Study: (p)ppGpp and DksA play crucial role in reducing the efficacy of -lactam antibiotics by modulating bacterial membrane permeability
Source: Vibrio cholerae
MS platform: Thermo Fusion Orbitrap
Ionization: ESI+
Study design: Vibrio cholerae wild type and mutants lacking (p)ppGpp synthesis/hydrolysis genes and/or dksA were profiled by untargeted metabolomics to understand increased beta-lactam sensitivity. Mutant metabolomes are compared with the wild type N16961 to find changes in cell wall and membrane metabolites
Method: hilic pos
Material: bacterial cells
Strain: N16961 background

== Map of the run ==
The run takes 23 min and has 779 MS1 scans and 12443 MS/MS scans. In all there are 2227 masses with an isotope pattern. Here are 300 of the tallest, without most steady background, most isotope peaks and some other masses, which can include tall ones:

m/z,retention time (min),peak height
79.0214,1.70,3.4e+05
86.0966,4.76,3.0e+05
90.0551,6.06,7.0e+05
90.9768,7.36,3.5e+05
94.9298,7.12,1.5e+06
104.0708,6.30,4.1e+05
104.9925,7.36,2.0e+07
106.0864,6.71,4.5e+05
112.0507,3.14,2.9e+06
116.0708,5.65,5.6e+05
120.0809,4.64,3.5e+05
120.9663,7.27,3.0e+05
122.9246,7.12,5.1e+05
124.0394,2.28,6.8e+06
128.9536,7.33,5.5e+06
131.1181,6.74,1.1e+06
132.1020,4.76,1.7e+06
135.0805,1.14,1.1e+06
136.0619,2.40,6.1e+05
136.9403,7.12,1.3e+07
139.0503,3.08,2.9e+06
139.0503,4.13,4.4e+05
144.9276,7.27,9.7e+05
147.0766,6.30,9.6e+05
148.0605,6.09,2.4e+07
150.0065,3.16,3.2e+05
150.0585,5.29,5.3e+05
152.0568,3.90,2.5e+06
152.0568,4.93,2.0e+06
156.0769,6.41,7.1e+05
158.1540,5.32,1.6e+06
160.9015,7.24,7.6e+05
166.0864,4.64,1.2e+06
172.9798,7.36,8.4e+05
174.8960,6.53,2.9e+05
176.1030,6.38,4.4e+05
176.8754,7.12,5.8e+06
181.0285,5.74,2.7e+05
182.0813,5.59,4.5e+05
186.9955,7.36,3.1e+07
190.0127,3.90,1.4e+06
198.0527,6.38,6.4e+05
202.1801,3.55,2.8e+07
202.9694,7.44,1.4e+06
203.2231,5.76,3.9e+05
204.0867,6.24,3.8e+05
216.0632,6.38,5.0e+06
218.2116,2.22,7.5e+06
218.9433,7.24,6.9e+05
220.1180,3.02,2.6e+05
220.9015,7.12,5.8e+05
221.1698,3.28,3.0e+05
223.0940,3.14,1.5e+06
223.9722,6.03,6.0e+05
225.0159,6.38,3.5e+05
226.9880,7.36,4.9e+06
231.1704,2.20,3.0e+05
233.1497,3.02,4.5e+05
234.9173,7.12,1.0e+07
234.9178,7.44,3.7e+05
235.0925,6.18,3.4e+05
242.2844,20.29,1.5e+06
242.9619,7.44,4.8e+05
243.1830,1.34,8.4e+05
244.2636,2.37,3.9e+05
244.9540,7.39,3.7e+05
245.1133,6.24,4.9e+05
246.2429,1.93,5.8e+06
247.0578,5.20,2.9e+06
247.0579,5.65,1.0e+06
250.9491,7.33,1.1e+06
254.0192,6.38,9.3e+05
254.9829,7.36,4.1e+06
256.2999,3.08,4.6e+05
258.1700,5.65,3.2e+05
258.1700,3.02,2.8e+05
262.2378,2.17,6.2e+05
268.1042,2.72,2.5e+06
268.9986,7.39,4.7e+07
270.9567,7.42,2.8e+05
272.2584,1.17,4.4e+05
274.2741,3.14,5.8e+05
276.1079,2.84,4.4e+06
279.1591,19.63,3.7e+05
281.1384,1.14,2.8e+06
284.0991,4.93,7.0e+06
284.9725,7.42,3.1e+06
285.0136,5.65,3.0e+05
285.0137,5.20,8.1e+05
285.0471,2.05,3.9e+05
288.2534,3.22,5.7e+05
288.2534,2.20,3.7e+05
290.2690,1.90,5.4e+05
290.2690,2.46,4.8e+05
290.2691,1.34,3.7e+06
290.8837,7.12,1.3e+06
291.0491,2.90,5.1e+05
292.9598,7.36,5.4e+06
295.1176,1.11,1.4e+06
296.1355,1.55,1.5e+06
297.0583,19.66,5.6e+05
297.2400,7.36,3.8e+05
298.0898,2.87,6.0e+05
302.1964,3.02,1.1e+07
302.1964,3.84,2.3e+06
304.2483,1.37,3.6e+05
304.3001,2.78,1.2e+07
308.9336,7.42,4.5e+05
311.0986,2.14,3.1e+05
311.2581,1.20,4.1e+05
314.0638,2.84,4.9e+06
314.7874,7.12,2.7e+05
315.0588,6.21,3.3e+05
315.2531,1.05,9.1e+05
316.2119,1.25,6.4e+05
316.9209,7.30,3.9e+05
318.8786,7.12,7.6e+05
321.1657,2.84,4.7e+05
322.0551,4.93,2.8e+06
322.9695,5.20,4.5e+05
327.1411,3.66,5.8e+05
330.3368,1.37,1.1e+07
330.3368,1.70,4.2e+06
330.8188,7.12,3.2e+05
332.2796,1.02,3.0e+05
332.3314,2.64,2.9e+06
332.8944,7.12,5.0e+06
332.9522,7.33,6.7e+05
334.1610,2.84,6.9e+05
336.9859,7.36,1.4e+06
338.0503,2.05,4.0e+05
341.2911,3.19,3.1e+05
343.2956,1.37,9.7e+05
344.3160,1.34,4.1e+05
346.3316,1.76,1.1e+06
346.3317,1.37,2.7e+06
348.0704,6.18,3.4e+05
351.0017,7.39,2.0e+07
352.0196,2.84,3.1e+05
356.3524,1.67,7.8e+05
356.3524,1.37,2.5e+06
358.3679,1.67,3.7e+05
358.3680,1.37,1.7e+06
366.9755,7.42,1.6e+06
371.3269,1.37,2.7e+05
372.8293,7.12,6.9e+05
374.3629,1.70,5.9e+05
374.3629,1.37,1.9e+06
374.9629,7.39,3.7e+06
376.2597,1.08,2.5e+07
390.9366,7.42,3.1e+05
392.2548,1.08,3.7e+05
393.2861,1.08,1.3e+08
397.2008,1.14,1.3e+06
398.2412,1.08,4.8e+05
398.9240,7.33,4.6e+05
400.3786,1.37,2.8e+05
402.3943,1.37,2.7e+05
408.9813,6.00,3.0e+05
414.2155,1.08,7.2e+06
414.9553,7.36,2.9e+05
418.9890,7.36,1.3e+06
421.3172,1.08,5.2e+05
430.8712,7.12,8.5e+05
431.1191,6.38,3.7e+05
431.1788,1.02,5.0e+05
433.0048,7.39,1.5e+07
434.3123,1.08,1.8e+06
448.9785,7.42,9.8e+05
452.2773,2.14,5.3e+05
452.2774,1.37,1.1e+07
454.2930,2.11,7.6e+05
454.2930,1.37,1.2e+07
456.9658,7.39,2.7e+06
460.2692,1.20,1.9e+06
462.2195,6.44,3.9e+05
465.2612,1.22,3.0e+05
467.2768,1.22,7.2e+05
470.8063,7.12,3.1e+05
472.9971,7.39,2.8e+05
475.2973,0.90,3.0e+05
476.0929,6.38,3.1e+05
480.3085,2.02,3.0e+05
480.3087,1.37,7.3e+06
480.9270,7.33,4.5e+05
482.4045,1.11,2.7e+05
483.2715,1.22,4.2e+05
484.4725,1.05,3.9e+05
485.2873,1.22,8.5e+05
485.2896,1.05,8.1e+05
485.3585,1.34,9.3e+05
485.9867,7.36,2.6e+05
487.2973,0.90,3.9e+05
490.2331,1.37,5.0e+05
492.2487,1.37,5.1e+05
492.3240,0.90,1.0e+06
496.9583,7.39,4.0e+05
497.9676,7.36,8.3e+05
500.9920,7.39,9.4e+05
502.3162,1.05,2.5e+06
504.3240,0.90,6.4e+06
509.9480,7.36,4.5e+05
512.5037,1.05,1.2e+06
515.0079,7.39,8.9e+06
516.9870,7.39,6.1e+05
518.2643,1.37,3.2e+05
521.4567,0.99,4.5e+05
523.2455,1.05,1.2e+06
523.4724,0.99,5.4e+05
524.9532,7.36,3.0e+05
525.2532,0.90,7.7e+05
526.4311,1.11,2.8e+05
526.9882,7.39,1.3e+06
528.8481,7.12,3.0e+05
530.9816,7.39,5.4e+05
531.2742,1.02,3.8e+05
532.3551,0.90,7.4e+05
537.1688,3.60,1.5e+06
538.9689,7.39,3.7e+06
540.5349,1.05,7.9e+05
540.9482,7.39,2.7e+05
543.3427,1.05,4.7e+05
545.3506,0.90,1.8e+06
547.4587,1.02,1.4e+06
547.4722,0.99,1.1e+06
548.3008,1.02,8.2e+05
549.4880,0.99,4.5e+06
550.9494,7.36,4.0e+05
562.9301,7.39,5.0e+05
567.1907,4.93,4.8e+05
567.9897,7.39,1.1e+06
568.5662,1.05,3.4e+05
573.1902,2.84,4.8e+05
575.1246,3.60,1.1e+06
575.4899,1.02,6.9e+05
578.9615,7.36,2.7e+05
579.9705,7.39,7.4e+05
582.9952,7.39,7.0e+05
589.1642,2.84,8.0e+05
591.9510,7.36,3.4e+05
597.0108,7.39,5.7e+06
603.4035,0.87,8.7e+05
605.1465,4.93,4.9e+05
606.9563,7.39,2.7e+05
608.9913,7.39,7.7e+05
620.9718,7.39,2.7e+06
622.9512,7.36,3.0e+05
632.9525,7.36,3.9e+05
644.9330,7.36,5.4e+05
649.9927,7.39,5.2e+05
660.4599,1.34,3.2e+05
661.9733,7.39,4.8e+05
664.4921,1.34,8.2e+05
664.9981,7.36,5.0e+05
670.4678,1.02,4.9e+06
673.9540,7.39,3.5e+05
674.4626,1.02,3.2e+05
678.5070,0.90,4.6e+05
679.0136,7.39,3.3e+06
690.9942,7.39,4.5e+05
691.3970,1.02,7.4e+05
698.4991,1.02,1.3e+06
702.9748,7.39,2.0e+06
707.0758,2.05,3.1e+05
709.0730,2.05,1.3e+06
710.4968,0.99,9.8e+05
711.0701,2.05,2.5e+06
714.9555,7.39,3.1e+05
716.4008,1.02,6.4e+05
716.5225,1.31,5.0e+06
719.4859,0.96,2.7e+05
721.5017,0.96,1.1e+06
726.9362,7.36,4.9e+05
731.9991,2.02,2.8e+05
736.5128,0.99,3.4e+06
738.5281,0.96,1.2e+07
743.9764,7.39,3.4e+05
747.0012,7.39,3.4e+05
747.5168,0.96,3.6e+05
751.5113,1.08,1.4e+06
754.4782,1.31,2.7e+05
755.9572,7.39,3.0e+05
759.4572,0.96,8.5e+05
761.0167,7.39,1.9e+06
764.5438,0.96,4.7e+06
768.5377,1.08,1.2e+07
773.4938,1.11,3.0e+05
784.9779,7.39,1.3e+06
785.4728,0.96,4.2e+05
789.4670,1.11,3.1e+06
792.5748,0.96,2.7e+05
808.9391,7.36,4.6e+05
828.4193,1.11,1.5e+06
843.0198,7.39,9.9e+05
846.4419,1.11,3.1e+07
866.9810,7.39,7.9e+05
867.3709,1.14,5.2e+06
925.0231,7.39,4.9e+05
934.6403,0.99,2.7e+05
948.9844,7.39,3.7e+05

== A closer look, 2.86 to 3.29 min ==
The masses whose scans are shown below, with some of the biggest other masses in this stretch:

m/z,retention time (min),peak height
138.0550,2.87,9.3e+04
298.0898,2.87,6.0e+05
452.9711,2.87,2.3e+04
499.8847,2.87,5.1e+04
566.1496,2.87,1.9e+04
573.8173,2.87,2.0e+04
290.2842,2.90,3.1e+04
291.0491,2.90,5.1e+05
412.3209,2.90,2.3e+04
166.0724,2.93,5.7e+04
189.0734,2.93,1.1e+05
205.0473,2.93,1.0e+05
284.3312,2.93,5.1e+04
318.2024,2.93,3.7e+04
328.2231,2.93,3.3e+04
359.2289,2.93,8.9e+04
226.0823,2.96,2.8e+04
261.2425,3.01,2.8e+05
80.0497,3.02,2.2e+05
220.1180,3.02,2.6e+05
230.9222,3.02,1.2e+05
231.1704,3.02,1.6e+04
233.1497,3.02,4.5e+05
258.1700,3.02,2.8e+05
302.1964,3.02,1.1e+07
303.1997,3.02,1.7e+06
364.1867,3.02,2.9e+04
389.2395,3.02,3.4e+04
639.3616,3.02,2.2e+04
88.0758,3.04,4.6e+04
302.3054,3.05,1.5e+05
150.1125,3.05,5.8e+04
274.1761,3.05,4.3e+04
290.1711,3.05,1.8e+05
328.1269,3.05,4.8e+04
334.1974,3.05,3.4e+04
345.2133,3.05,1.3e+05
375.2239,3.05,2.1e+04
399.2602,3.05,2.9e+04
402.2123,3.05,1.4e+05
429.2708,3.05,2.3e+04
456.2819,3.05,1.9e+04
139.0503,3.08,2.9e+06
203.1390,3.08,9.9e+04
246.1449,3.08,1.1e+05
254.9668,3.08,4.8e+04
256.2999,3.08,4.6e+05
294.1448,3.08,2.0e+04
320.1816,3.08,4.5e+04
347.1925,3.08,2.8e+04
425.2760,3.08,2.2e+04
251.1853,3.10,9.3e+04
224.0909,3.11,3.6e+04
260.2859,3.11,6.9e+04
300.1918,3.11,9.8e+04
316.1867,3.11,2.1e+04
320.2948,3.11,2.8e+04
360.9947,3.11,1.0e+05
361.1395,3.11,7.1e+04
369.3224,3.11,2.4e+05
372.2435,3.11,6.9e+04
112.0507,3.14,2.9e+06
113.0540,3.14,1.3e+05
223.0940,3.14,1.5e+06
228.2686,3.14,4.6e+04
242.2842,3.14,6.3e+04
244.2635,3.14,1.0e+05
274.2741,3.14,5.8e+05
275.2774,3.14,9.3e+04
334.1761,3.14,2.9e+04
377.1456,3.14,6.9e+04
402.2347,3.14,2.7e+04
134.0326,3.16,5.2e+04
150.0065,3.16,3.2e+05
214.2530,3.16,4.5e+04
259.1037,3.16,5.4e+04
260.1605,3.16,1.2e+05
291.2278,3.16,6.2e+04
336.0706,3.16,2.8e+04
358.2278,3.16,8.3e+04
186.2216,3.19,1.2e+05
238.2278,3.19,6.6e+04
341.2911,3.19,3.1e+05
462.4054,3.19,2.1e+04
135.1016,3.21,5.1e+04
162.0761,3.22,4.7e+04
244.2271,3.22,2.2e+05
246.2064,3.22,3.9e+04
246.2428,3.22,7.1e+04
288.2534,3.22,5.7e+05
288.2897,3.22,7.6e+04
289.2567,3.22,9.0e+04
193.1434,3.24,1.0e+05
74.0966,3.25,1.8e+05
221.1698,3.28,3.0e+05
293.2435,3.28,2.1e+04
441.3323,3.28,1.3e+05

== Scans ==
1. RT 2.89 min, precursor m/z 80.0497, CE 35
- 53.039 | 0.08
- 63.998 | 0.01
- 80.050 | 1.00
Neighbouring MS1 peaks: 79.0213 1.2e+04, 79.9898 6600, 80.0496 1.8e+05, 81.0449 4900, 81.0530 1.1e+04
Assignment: Ion formula C5H6N+; adduct and structure open. Estimated probability 0.99.
Peak assignments: 53.039: C4H5+; 80.050: precursor

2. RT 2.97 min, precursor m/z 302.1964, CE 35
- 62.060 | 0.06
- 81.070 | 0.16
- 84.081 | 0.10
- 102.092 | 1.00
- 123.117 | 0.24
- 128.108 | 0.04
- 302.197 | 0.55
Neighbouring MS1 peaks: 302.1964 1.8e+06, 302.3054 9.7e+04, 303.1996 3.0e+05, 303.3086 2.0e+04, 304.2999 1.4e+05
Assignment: [M+H]+ of C15H27NO5; best candidate, uncertain: CC1(C)CC(OC(=O)CCC(=O)O)CC(C)(C)N1CCO. Estimated probability 0.64.
Structure candidates for C15H27NO5 [M+H]+, most likely first: 64% CC1(C)CC(OC(=O)CCC(=O)O)CC(C)(C)N1CCO; 5% CC1(C)CC(O)CC(C)(C)N1CCOC(=O)CCC(=O)O; 4% CCON1C(C)(C)CC(OC(=O)CCC(=O)O)CC1(C)C; 3% CC(O)N1C(C)(C)CC(OC(=O)CCC(=O)O)CC1(C)C; 24% not listed
Peak assignments: 62.060: C2H8NO+; 81.070: C6H9+; 84.081: C5H10N+; 102.092: C5H12NO+; 123.117: C9H15+; 302.197: precursor

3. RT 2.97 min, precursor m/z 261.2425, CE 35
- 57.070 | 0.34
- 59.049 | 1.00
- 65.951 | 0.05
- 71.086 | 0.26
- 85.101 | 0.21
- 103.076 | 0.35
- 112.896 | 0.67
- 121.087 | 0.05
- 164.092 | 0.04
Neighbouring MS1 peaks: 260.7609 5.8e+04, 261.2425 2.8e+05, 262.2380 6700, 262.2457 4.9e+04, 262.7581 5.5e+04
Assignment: C15H33O3+; most likely C15H32O3 as [M+H]+. No structure assigned. Estimated probability 0.97. Likely class: Organooxygen compounds.
Structure candidates for C15H32O3 [M+H]+, most likely first: 45% 1-[2-(2-methoxyethoxy)ethoxy]decane, CCCCCCCCCCOCCOCCOC; 55% not listed
Peak assignments: 57.070: C4H9+; 59.049: C3H7O+; 71.086: C5H11+; 85.101: C6H13+; 103.076: C5H11O2+; 121.087: C5H13O3+

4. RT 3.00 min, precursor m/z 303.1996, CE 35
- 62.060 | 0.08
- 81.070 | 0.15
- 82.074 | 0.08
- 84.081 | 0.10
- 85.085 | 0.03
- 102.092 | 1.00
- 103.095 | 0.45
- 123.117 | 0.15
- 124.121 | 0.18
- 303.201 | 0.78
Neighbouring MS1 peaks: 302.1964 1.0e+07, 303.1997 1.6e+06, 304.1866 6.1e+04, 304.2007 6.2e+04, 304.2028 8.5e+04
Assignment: [M+H]+ of C15H27NO5; best candidate, uncertain: CC1(C)CC(OC(=O)CCC(=O)O)CC(C)(C)N1CCO. The selected precursor is its M+1 isotope peak. Estimated probability 0.60.

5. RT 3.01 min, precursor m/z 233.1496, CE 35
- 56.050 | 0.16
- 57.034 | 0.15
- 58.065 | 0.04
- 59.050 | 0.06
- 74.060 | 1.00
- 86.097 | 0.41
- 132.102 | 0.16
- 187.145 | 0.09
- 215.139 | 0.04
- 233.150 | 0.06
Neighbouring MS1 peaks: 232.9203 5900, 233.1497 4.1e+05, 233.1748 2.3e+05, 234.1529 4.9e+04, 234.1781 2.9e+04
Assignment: C10H21N2O4+; most likely C10H20N2O4 as [M+H]+. No structure assigned. Estimated probability 0.99. Likely class: Carboxylic acids and derivatives.
Peak assignments: 56.050: C3H6N+; 57.034: C3H5O+; 58.065: C3H8N+; 59.050: C3H7O+; 74.060: C3H8NO+; 86.097: C5H12N+; 132.102: C6H14NO2+; 187.145: C9H19N2O2+; 233.150: precursor

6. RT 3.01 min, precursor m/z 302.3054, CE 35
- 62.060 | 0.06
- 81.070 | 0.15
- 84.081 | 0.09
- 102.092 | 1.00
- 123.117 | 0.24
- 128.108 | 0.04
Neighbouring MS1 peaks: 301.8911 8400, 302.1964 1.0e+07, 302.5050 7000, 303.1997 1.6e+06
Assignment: Ion formula C18H40NO2+; adduct and structure open. Estimated probability 1.00.
Peak assignments: 81.070: C6H9+; 123.117: C9H15+

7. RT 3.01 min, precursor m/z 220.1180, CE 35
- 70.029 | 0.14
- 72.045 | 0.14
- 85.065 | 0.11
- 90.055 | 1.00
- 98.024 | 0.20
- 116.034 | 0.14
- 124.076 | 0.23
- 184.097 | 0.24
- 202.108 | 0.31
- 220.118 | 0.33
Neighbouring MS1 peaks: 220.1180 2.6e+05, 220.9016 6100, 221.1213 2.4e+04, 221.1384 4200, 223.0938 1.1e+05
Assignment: [M+H]+ of pantothenic acid (C9H17NO5); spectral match. CC(C)(CO)C(O)C(=O)NCCC(=O)O.
Peak assignments: 70.029: C3H4NO+; 72.045: C3H6NO+; 85.065: C5H9O+; 90.055: C3H8NO2+; 98.024: C4H4NO2+; 116.034: C4H6NO3+; 124.076: C7H10NO+; 184.097: C9H14NO3+; 202.108: C9H16NO4+; 220.118: precursor

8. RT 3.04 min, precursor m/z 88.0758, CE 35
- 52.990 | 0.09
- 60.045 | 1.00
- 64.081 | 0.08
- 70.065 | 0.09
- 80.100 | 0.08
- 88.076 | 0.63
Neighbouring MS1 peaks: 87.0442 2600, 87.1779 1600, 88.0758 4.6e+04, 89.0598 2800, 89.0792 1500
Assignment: Ion formula C4H10NO+; adduct and structure open. May be an in-source fragment. Estimated probability 1.00.
Peak assignments: 60.045: C2H6NO+; 70.065: C4H8N+; 88.076: precursor

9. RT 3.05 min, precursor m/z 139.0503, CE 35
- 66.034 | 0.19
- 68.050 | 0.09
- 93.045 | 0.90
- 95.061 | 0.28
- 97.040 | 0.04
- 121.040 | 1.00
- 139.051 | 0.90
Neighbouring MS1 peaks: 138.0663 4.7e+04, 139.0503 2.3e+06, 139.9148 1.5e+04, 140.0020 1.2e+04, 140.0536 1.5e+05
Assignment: Urocanic acid, C6H6N2O2, [M+H]+, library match (level 2). SMILES O=C(O)C=Cc1c[nH]cn1. Compound class: Organoheterocyclic compounds > Azoles.
Peak assignments: 66.034: C4H4N+; 68.050: C4H6N+; 93.045: C5H5N2+; 95.061: C5H7N2+; 97.040: C4H5N2O+; 121.040: C6H5N2O+; 139.051: precursor

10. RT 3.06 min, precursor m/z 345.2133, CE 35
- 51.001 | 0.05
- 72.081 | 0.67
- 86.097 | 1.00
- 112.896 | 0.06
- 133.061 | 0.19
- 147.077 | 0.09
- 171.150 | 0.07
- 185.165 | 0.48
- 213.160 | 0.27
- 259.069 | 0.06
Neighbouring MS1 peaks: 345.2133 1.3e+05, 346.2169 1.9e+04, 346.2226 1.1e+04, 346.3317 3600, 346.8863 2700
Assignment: C15H29N4O5+; most likely C15H28N4O5 as [M+H]+. No structure assigned. Estimated probability 0.97. Likely class: Polypeptides.
Structure candidates for C15H28N4O5 [M+H]+, most likely first: 21% Val-Leu-Asn, CC(C)CC(NC(=O)C(N)C(C)C)C(=O)NC(CC(N)=O)C(=O)O; 8% Val-Ile-Asn, CCC(C)C(NC(=O)C(N)C(C)C)C(=O)NC(CC(N)=O)C(=O)O; 71% not listed
Peak assignments: 72.081: C4H10N+; 86.097: C5H12N+; 133.061: C4H9N2O3+; 147.077: C5H11N2O3+; 171.150: C9H19N2O+; 185.165: C10H21N2O+; 213.160: C11H21N2O2+

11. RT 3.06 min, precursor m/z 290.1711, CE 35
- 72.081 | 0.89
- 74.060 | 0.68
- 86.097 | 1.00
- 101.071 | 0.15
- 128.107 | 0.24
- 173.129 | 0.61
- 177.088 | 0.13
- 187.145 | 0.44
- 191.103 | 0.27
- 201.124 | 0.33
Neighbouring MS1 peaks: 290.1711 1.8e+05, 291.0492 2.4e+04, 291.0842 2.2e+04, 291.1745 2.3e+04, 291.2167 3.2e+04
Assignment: C12H24N3O5+; most likely C12H23N3O5 as [M+H]+. No structure assigned. Estimated probability 0.94.
Structure candidates for C12H23N3O5 [M+H]+, most likely first: 7% Ser-Ile-Ala, CCC(C)C(NC(=O)C(N)CO)C(=O)NC(C)C(=O)O; 5% Leu-Ser-Ala, CC(C)CC(N)C(=O)NC(CO)C(=O)NC(C)C(=O)O; 5% Ser-Leu-Ala, CC(C)CC(NC(=O)C(N)CO)C(=O)NC(C)C(=O)O; 83% not listed
Peak assignments: 72.081: C4H10N+; 74.060: C3H8NO+; 86.097: C5H12N+; 101.071: C4H9N2O+; 128.107: C7H14NO+; 173.129: C8H17N2O2+; 177.088: C6H13N2O4+; 187.145: C9H19N2O2+; 191.103: C7H15N2O4+; 201.124: C9H17N2O3+

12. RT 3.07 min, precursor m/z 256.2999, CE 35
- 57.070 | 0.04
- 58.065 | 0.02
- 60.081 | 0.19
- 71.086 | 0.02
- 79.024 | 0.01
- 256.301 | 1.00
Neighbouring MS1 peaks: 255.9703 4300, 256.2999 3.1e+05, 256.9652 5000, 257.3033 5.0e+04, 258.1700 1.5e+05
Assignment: Formula C17H38N, ion [M]+. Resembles Trimethyltetradecylammonium (CCCCCCCCCCCCCC[N+](C)(C)C) but not peak for peak; possibly an isomer. The spectrum does not place double bonds or branches. Class: Organic nitrogen compounds / Organonitrogen compounds.
Peak assignments: 57.070: C4H9+; 58.065: C3H8N+; 60.081: C3H10N+; 71.086: C5H11+; 256.301: precursor

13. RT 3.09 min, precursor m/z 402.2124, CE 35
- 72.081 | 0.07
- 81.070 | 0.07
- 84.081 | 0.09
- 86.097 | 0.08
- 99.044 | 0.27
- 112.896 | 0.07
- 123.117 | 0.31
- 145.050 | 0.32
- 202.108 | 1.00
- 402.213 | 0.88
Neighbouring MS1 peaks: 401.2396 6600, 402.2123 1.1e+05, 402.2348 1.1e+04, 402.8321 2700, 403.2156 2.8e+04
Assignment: C19H32NO8+; most likely C19H31NO8 as [M+H]+. No structure assigned. Estimated probability 0.94. Likely class: Carboxylic acids and derivatives.
Structure candidates for C19H31NO8 [M+H]+, most likely first: 22% CC1(C)CC(OC(=O)CCC(=O)O)CC(C)(C)N1CCOC(=O)CCC(=O)O (in silico); 78% not listed
Peak assignments: 72.081: C4H10N+; 81.070: C6H9+; 84.081: C5H10N+; 86.097: C5H12N+; 99.044: C5H7O2+; 123.117: C9H15+; 145.050: C6H9O4+; 202.108: C9H16NO4+; 402.213: precursor

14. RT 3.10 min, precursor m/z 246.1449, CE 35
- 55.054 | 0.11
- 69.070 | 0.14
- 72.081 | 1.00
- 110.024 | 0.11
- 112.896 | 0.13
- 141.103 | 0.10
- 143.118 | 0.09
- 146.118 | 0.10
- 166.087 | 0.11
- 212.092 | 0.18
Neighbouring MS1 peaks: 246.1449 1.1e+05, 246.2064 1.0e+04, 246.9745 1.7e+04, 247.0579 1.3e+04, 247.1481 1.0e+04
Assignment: C10H20N3O4+; most likely C10H19N3O4 as [M+H]+. No structure assigned. Estimated probability 0.98. Likely class: Carboxylic acids and derivatives.
Peak assignments: 55.054: C4H7+; 69.070: C5H9+; 72.081: C4H10N+; 110.024: C5H4NO2+; 141.103: C7H13N2O+; 143.118: C7H15N2O+; 146.118: C7H16NO2+; 166.087: C9H12NO2+

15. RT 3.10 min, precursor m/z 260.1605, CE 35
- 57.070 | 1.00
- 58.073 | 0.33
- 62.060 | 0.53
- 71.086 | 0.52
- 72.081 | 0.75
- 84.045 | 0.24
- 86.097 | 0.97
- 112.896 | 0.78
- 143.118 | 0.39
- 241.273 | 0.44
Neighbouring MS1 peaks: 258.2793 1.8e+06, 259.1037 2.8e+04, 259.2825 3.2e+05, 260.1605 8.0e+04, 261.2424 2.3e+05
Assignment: C11H22N3O4+; most likely C11H21N3O4 as [M+H]+. No structure assigned. Estimated probability 0.94.
Peak assignments: 57.070: C4H9+; 62.060: C2H8NO+; 71.086: C5H11+; 72.081: C4H10N+; 84.045: C4H6NO+; 86.097: C5H12N+; 143.118: C7H15N2O+

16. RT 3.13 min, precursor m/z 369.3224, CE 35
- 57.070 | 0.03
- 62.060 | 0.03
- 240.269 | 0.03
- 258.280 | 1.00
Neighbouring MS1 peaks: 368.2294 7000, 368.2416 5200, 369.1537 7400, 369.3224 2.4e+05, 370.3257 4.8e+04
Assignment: Formula candidates: C20H41N4O2+, score 0.88. Top candidate: [M+H]+ of C20H40N4O2.

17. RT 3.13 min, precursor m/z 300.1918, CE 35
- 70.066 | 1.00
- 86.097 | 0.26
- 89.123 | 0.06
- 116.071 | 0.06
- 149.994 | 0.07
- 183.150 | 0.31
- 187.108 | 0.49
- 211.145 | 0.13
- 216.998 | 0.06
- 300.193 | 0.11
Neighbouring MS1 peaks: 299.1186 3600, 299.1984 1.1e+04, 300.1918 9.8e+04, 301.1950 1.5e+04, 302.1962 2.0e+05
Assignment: C14H26N3O4+; most likely C14H25N3O4 as [M+H]+. No structure assigned. Estimated probability 0.97.
Structure candidates for C14H25N3O4 [M+H]+, most likely first: 16% Ile-Pro-Ala, CCC(C)C(N)C(=O)N1CCCC1C(=O)NC(C)C(=O)O; 11% Leu-Pro-Ala, CC(C)CC(N)C(=O)N1CCCC1C(=O)NC(C)C(=O)O; 73% not listed
Peak assignments: 70.066: C4H8N+; 86.097: C5H12N+; 116.071: C5H10NO2+; 183.150: C10H19N2O+; 187.108: C8H15N2O3+; 211.145: C11H19N2O2+; 300.193: precursor

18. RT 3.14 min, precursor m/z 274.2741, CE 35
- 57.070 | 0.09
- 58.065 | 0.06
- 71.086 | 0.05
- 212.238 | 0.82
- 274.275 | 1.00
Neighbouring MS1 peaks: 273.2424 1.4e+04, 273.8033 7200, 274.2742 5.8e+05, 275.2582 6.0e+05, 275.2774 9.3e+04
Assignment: Ion formula C16H36NO2+; adduct and structure open. Estimated probability 1.00.
Peak assignments: 57.070: C4H9+; 58.065: C3H8N+; 71.086: C5H11+; 212.238: C14H30N+; 274.275: precursor

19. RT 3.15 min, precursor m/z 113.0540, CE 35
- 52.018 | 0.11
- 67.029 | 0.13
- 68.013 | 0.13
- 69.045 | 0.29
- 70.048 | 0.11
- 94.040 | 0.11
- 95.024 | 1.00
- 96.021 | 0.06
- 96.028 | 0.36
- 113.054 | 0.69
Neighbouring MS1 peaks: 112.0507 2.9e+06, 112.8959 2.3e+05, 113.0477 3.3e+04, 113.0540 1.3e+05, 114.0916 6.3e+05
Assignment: Likely Cytosine, N=c1ccnc(O)[nH]1 (C4H5N3O, [M+H]+). Estimated probability 0.85. Likely class: Diazines. The selected precursor is its M+1 isotope peak. The spectrum may be mixed.

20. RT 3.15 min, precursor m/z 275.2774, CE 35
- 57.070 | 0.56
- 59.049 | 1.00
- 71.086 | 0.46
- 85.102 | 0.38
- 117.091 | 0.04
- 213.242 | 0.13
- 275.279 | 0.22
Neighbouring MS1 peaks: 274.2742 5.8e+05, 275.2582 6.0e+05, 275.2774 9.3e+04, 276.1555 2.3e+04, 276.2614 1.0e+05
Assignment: Ion formula C16H36NO2+; adduct and structure open. The selected precursor is its M+1 isotope peak. Estimated probability 0.94. The spectrum may be mixed.

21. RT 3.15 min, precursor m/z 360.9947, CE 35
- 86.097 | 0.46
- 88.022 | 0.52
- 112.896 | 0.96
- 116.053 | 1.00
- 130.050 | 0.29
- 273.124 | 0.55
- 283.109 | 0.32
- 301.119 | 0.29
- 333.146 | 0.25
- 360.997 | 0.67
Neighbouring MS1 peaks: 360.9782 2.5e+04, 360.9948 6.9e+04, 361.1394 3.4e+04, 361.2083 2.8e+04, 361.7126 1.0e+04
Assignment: No confident match or formula. The spectrum may be mixed.

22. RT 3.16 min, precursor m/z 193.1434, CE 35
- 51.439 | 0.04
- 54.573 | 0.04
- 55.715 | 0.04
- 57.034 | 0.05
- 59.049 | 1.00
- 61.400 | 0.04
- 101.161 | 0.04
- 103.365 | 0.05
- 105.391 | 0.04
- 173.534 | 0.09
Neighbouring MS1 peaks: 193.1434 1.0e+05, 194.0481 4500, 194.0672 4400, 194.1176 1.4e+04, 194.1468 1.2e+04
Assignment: C9H21O4+; most likely C9H20O4 as [M+H]+. No structure assigned. Estimated probability 0.72.
Peak assignments: 57.034: C3H5O+; 59.049: C3H7O+

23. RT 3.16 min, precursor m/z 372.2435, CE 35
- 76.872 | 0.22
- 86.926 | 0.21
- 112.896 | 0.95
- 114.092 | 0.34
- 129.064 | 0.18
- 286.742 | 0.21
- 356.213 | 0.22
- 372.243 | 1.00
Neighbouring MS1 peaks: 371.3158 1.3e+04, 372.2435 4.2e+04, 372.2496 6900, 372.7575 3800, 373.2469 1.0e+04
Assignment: Tentative composition C25H30N3+. This scan alone may not settle the call. Much of the strong signal is not assigned to this ion.

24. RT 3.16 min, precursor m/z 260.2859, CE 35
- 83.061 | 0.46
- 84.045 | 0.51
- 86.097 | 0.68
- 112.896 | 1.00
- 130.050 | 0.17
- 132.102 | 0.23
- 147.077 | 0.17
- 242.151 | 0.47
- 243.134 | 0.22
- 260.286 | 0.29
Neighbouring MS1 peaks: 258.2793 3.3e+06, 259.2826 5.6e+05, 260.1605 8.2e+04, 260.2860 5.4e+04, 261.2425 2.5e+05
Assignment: No annotation. The spectrum may be mixed.

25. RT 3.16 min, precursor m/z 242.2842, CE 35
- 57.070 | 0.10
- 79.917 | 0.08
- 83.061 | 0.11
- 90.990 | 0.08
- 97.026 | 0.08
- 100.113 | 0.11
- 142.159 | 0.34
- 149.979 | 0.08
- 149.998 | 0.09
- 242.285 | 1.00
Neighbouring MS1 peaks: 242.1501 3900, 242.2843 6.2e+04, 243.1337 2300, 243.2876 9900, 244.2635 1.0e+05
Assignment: Ion formula C16H36N+; adduct and structure open.

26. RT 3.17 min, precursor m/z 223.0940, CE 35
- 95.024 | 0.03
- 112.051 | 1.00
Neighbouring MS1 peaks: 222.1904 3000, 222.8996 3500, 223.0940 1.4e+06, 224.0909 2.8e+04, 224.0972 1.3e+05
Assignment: Ion formula C8H11N6O2+; adduct and structure open. Estimated probability 1.00. Likely class: Diazines.
Peak assignments: 112.051: C4H6N3O+

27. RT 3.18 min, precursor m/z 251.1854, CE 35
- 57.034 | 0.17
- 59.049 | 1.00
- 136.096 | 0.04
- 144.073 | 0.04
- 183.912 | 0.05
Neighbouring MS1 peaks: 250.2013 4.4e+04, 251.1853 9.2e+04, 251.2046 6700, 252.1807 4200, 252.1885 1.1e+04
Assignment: Likely Tetrapropylene glycol, CC(O)COC(C)COC(C)COC(C)CO (C12H26O5, [M+H]+). Estimated probability 0.71.
Structure candidates for C12H26O5 [M+H]+, most likely first: 71% Tetrapropylene glycol, CC(O)COC(C)COC(C)COC(C)CO; 6% CC(O)COC(C)COCC(C)OCC(C)O; 23% not listed
Peak assignments: 57.034: C3H5O+; 59.049: C3H7O+

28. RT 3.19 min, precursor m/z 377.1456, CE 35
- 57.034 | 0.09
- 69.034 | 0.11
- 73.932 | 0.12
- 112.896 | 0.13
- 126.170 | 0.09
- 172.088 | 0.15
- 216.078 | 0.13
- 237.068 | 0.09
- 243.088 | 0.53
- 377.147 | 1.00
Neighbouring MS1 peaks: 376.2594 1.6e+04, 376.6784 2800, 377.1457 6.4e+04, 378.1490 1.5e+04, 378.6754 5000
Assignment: Riboflavin, Cc1cc2nc3c(=O)[nH]c(=O)nc-3n(CC(O)C(O)C(O)CO)c2cc1C or a close isomer (C17H20N4O6, [M+H]+). Estimated probability 0.95. Likely class: Pteridines and derivatives.
Structure candidates for C17H20N4O6 [M+H]+, most likely first: 43% Riboflavin, Cc1cc2nc3c(=O)[nH]c(=O)nc-3n(CC(O)C(O)C(O)CO)c2cc1C; 14% Cc1ccc2c(nc3c(=O)[nH]c(=O)nc-3n2CC(O)C(O)C(O)CO)c1C; 43% not listed
Peak assignments: 57.034: C3H5O+; 69.034: C4H5O+; 172.088: C10H10N3+; 216.078: C11H10N3O2+; 377.147: precursor

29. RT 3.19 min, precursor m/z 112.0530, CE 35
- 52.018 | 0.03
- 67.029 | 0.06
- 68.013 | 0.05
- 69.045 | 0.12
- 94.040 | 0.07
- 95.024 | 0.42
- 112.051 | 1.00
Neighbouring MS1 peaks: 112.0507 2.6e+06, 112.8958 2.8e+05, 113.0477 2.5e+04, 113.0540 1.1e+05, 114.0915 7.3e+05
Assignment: Comes out with scan 26, which has this ion among its fragments, so it may be a piece formed before the scan. Without that clue: Not annotated.

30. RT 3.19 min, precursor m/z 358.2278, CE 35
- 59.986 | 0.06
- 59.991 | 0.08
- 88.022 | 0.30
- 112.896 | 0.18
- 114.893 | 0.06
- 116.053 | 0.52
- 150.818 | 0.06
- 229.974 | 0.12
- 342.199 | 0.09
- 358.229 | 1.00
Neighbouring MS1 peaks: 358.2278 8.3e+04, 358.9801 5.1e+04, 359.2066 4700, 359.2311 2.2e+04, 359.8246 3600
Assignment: Tentative composition C24H28N3+. This scan alone may not settle the call. Much of the strong signal is not assigned to this ion.

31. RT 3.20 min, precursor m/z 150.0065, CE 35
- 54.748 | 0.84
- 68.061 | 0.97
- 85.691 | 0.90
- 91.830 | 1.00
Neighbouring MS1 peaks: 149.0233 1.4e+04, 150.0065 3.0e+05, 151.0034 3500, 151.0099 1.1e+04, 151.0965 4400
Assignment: Ion formula C4H5KN3O+; adduct and structure open. Another ion of the same compound would help confirm this. Much of the strong signal is not assigned to this ion.

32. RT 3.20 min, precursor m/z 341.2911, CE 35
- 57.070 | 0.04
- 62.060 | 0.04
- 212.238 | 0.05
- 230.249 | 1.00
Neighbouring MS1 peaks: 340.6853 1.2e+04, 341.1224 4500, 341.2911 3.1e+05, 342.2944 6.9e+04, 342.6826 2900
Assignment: Formula candidates: C18H37N4O2+, score 0.88. Top candidate: [M+H]+ of C18H36N4O2. Assuming C18H37N4O2+: assigned ions: 230.249 C14H32NO+, 212.238 C14H30N+, 62.060 C2H8NO+.

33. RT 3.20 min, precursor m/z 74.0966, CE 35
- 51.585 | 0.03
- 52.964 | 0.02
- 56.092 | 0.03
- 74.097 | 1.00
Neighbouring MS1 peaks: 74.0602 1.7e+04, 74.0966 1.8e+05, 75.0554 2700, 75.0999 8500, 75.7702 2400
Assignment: Ion formula C4H12N+; adduct and structure open. May be an in-source fragment.

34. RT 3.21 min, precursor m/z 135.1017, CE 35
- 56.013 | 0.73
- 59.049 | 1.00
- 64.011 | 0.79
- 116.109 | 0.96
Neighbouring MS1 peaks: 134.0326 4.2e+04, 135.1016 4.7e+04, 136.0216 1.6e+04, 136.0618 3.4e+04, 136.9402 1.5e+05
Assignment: C6H15O3+; most likely C6H14O3 as [M+H]+. No structure assigned. Much of the strong signal is not assigned to this ion.

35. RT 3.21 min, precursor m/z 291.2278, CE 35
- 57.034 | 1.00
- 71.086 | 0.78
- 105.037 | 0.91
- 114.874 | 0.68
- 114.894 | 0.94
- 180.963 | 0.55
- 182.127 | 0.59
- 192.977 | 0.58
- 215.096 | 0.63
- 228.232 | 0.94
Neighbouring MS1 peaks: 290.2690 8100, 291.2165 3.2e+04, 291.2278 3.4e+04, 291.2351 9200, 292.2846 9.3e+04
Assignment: Tentative composition C14H31N2O4+. Another ion of the same compound would help confirm this. Much of the strong signal is not assigned to this ion. The spectrum may be mixed.

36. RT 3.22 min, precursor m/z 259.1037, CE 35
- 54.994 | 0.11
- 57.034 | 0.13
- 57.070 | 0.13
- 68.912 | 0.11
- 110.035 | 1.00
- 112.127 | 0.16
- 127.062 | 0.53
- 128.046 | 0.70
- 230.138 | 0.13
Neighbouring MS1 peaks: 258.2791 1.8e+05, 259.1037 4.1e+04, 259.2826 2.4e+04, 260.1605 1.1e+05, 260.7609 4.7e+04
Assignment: [M+H]+ of C9H14N4O5; best candidate, uncertain: Acadesine, NC(=O)c1ncn(C2OC(CO)C(O)C2O)c1N. Estimated probability 0.62.
Structure candidates for C9H14N4O5 [M+H]+, most likely first: 62% Acadesine, NC(=O)c1ncn(C2OC(CO)C(O)C2O)c1N; 38% not listed
Peak assignments: 57.034: C3H5O+; 57.070: C4H9+; 110.035: C4H4N3O+; 127.062: C4H7N4O+; 128.046: C4H6N3O2+

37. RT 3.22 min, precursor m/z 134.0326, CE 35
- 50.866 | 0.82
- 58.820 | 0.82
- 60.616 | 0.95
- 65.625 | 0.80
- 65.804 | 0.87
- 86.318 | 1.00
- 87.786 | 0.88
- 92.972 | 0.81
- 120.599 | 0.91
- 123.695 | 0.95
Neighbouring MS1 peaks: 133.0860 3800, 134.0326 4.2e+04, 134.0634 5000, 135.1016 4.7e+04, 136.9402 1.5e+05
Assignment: Comes out with scan 31, and the two masses fit one molecule, C4H5N3O, as [M+K]+ there and [M+Na]+ here. So this ion is probably C4H5N3NaO+.

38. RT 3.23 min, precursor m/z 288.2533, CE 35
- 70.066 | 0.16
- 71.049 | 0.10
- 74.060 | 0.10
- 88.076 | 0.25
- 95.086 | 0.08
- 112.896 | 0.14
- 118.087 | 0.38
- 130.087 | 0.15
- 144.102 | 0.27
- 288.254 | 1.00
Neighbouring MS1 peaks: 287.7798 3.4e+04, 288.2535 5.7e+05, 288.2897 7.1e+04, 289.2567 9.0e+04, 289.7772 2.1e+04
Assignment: C16H34NO3+; most likely C16H33NO3 as [M+H]+. No structure assigned. Estimated probability 0.90.
Peak assignments: 70.066: C4H8N+; 71.049: C4H7O+; 74.060: C3H8NO+; 88.076: C4H10NO+; 95.086: C7H11+; 118.087: C5H12NO2+; 130.087: C6H12NO2+; 144.102: C7H14NO2+; 288.254: precursor

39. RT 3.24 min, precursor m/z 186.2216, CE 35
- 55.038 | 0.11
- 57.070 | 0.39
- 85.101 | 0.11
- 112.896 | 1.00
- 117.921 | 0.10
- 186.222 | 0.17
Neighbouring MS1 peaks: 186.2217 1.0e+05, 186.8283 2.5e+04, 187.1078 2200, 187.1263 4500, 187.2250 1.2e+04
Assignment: Ion formula C12H28N+; adduct and structure open. Much of the strong signal is not assigned to this ion.

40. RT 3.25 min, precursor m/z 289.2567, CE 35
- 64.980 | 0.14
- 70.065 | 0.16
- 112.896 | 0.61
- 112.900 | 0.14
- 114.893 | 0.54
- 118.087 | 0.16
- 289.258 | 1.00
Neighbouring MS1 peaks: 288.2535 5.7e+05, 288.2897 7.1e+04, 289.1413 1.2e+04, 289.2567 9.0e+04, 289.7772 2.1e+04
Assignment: Ion formula C16H34NO3+; adduct and structure open. The selected precursor is its M+1 isotope peak.

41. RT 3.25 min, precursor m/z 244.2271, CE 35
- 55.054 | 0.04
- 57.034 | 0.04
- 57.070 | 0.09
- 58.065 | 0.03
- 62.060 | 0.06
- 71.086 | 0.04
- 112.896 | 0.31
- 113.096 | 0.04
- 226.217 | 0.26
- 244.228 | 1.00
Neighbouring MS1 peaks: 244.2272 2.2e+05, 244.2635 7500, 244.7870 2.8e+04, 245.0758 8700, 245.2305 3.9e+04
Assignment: C14H30NO2+; most likely C14H29NO2 as [M+H]+. No structure assigned. Estimated probability 0.86.
Peak assignments: 55.054: C4H7+; 57.034: C3H5O+; 57.070: C4H9+; 58.065: C3H8N+; 62.060: C2H8NO+; 71.086: C5H11+; 113.096: C7H13O+; 226.217: C14H28NO+; 244.228: precursor

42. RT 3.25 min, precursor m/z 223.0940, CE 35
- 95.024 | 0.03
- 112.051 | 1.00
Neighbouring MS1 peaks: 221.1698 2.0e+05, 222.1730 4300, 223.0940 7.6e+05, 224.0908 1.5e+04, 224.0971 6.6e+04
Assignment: Appears at about the same time as scan 31, and the two masses fit one molecule, C4H5N3O, as [M+K]+ there and [2M+H]+ here. So this ion is probably C8H11N6O2+.
Peak assignments: 112.051: C4H6N3O+

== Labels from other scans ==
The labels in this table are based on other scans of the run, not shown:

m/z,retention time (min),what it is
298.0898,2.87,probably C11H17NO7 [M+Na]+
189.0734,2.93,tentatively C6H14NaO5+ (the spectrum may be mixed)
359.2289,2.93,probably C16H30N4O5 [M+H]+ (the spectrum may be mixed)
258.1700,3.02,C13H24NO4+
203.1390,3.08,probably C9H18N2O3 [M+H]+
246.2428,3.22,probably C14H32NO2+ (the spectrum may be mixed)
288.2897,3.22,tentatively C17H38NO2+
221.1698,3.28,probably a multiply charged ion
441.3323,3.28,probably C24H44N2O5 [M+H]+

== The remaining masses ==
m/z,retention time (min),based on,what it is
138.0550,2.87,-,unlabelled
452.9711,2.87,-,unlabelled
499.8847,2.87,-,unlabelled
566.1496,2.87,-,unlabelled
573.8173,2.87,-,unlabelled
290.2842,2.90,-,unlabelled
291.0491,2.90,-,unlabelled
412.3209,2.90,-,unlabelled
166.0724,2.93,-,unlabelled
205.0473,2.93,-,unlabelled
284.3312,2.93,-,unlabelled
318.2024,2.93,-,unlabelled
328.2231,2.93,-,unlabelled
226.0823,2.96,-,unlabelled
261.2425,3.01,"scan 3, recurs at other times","probably C15H32O3 [M+H]+ (perhaps background, or a peak's tail)"
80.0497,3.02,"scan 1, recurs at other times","C5H6N+ (perhaps background, or a peak's tail)"
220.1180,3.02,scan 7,"putatively pantothenic acid, C9H17NO5 [M+H]+"
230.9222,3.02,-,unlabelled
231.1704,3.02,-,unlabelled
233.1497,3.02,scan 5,probably C10H20N2O4 [M+H]+
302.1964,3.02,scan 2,"tentatively CC1(C)CC(OC(=O)CCC(=O)O)CC(C)(C)N1CCO, C15H27NO5 [M+H]+, usually a lab contaminant"
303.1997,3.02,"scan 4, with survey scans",probably an isotope peak of 302.1964
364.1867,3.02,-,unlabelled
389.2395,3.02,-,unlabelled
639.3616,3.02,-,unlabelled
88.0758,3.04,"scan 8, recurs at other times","C4H10NO+ (perhaps background, or a peak's tail)"
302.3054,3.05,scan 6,C18H40NO2+
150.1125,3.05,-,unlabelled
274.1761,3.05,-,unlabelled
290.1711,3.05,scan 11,probably C12H23N3O5 [M+H]+
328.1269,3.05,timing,probably [M+K]+ of the molecule that gives 290.1711 (C12H23N3O5)
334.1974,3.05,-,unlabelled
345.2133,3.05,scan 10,probably C15H28N4O5 [M+H]+
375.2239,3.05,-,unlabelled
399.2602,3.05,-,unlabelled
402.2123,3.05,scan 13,probably C19H31NO8 [M+H]+
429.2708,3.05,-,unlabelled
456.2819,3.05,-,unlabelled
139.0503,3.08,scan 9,"putatively Urocanic acid, C6H6N2O2 [M+H]+"
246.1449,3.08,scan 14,probably C10H19N3O4 [M+H]+
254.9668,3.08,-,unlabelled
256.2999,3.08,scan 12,"tentatively Trimethyltetradecylammonium or an isomer, C17H38N [M]+, usually a lab contaminant"
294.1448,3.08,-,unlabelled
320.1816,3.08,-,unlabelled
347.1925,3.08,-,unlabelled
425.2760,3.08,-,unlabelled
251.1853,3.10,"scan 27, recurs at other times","likely Tetrapropylene glycol, C12H26O5 [M+H]+, usually a lab contaminant (perhaps background, or a peak's tail)"
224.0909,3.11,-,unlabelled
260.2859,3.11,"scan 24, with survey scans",probably an isotope peak of 258.2793
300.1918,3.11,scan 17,probably C14H25N3O4 [M+H]+
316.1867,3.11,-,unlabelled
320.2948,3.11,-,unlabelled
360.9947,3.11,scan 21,unlabelled
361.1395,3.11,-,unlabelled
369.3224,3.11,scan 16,unlabelled
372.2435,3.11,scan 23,tentatively C25H30N3+ (the spectrum may be mixed)
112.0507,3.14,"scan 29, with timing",probably an in-source fragment of the molecule that gives 223.0940 (C8H11N6O2+)
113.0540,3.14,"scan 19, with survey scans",probably an isotope peak of 112.0507
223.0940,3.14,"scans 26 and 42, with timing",probably [2M+H]+ of the molecule that gives 150.0065 (C4H5N3O)
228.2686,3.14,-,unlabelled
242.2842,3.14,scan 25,probably C16H36N+
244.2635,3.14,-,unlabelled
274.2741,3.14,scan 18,C16H36NO2+
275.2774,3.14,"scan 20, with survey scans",probably an isotope peak of 274.2741
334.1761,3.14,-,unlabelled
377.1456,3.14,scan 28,"Riboflavin or an isomer, C17H20N4O6 [M+H]+"
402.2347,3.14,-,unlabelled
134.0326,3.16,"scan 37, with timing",probably [M+Na]+ of the molecule that gives 150.0065 (C4H5N3O)
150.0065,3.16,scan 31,"probably C4H5KN3O+ (the spectrum may be mixed), which with 134.0326 and 223.0940 fits [M+K]+ of C4H5N3O"
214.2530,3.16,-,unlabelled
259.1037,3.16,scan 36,"tentatively Acadesine, C9H14N4O5 [M+H]+"
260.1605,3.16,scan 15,probably C11H21N3O4 [M+H]+
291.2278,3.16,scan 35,tentatively C14H31N2O4+ (the spectrum may be mixed)
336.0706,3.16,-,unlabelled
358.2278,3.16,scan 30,tentatively C24H28N3+ (the spectrum may be mixed)
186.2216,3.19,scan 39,probably C12H28N+ (the spectrum may be mixed)
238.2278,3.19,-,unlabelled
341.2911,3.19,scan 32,unlabelled
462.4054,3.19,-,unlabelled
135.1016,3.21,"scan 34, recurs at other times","probably C6H14O3 [M+H]+ (the spectrum may be mixed) (perhaps background, or a peak's tail)"
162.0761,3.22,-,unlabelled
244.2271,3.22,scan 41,probably C14H29NO2 [M+H]+
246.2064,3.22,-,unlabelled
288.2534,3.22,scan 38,probably C16H33NO3 [M+H]+
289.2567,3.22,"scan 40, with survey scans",probably an isotope peak of 288.2534
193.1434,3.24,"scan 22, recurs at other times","probably C9H20O4 [M+H]+ (perhaps background, or a peak's tail)"
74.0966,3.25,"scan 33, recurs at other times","probably C4H12N+ (perhaps background, or a peak's tail)"
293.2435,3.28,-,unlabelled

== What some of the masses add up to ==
- At 3.05 min, 2 masses probably come from one molecule, C12H23N3O5: 290.1711 [M+H]+ and 328.1269 [M+K]+.
- At 3.16 min, 3 masses probably come from one molecule, C4H5N3O: 150.0065 [M+K]+, 134.0326 [M+Na]+ and 223.0940 [2M+H]+.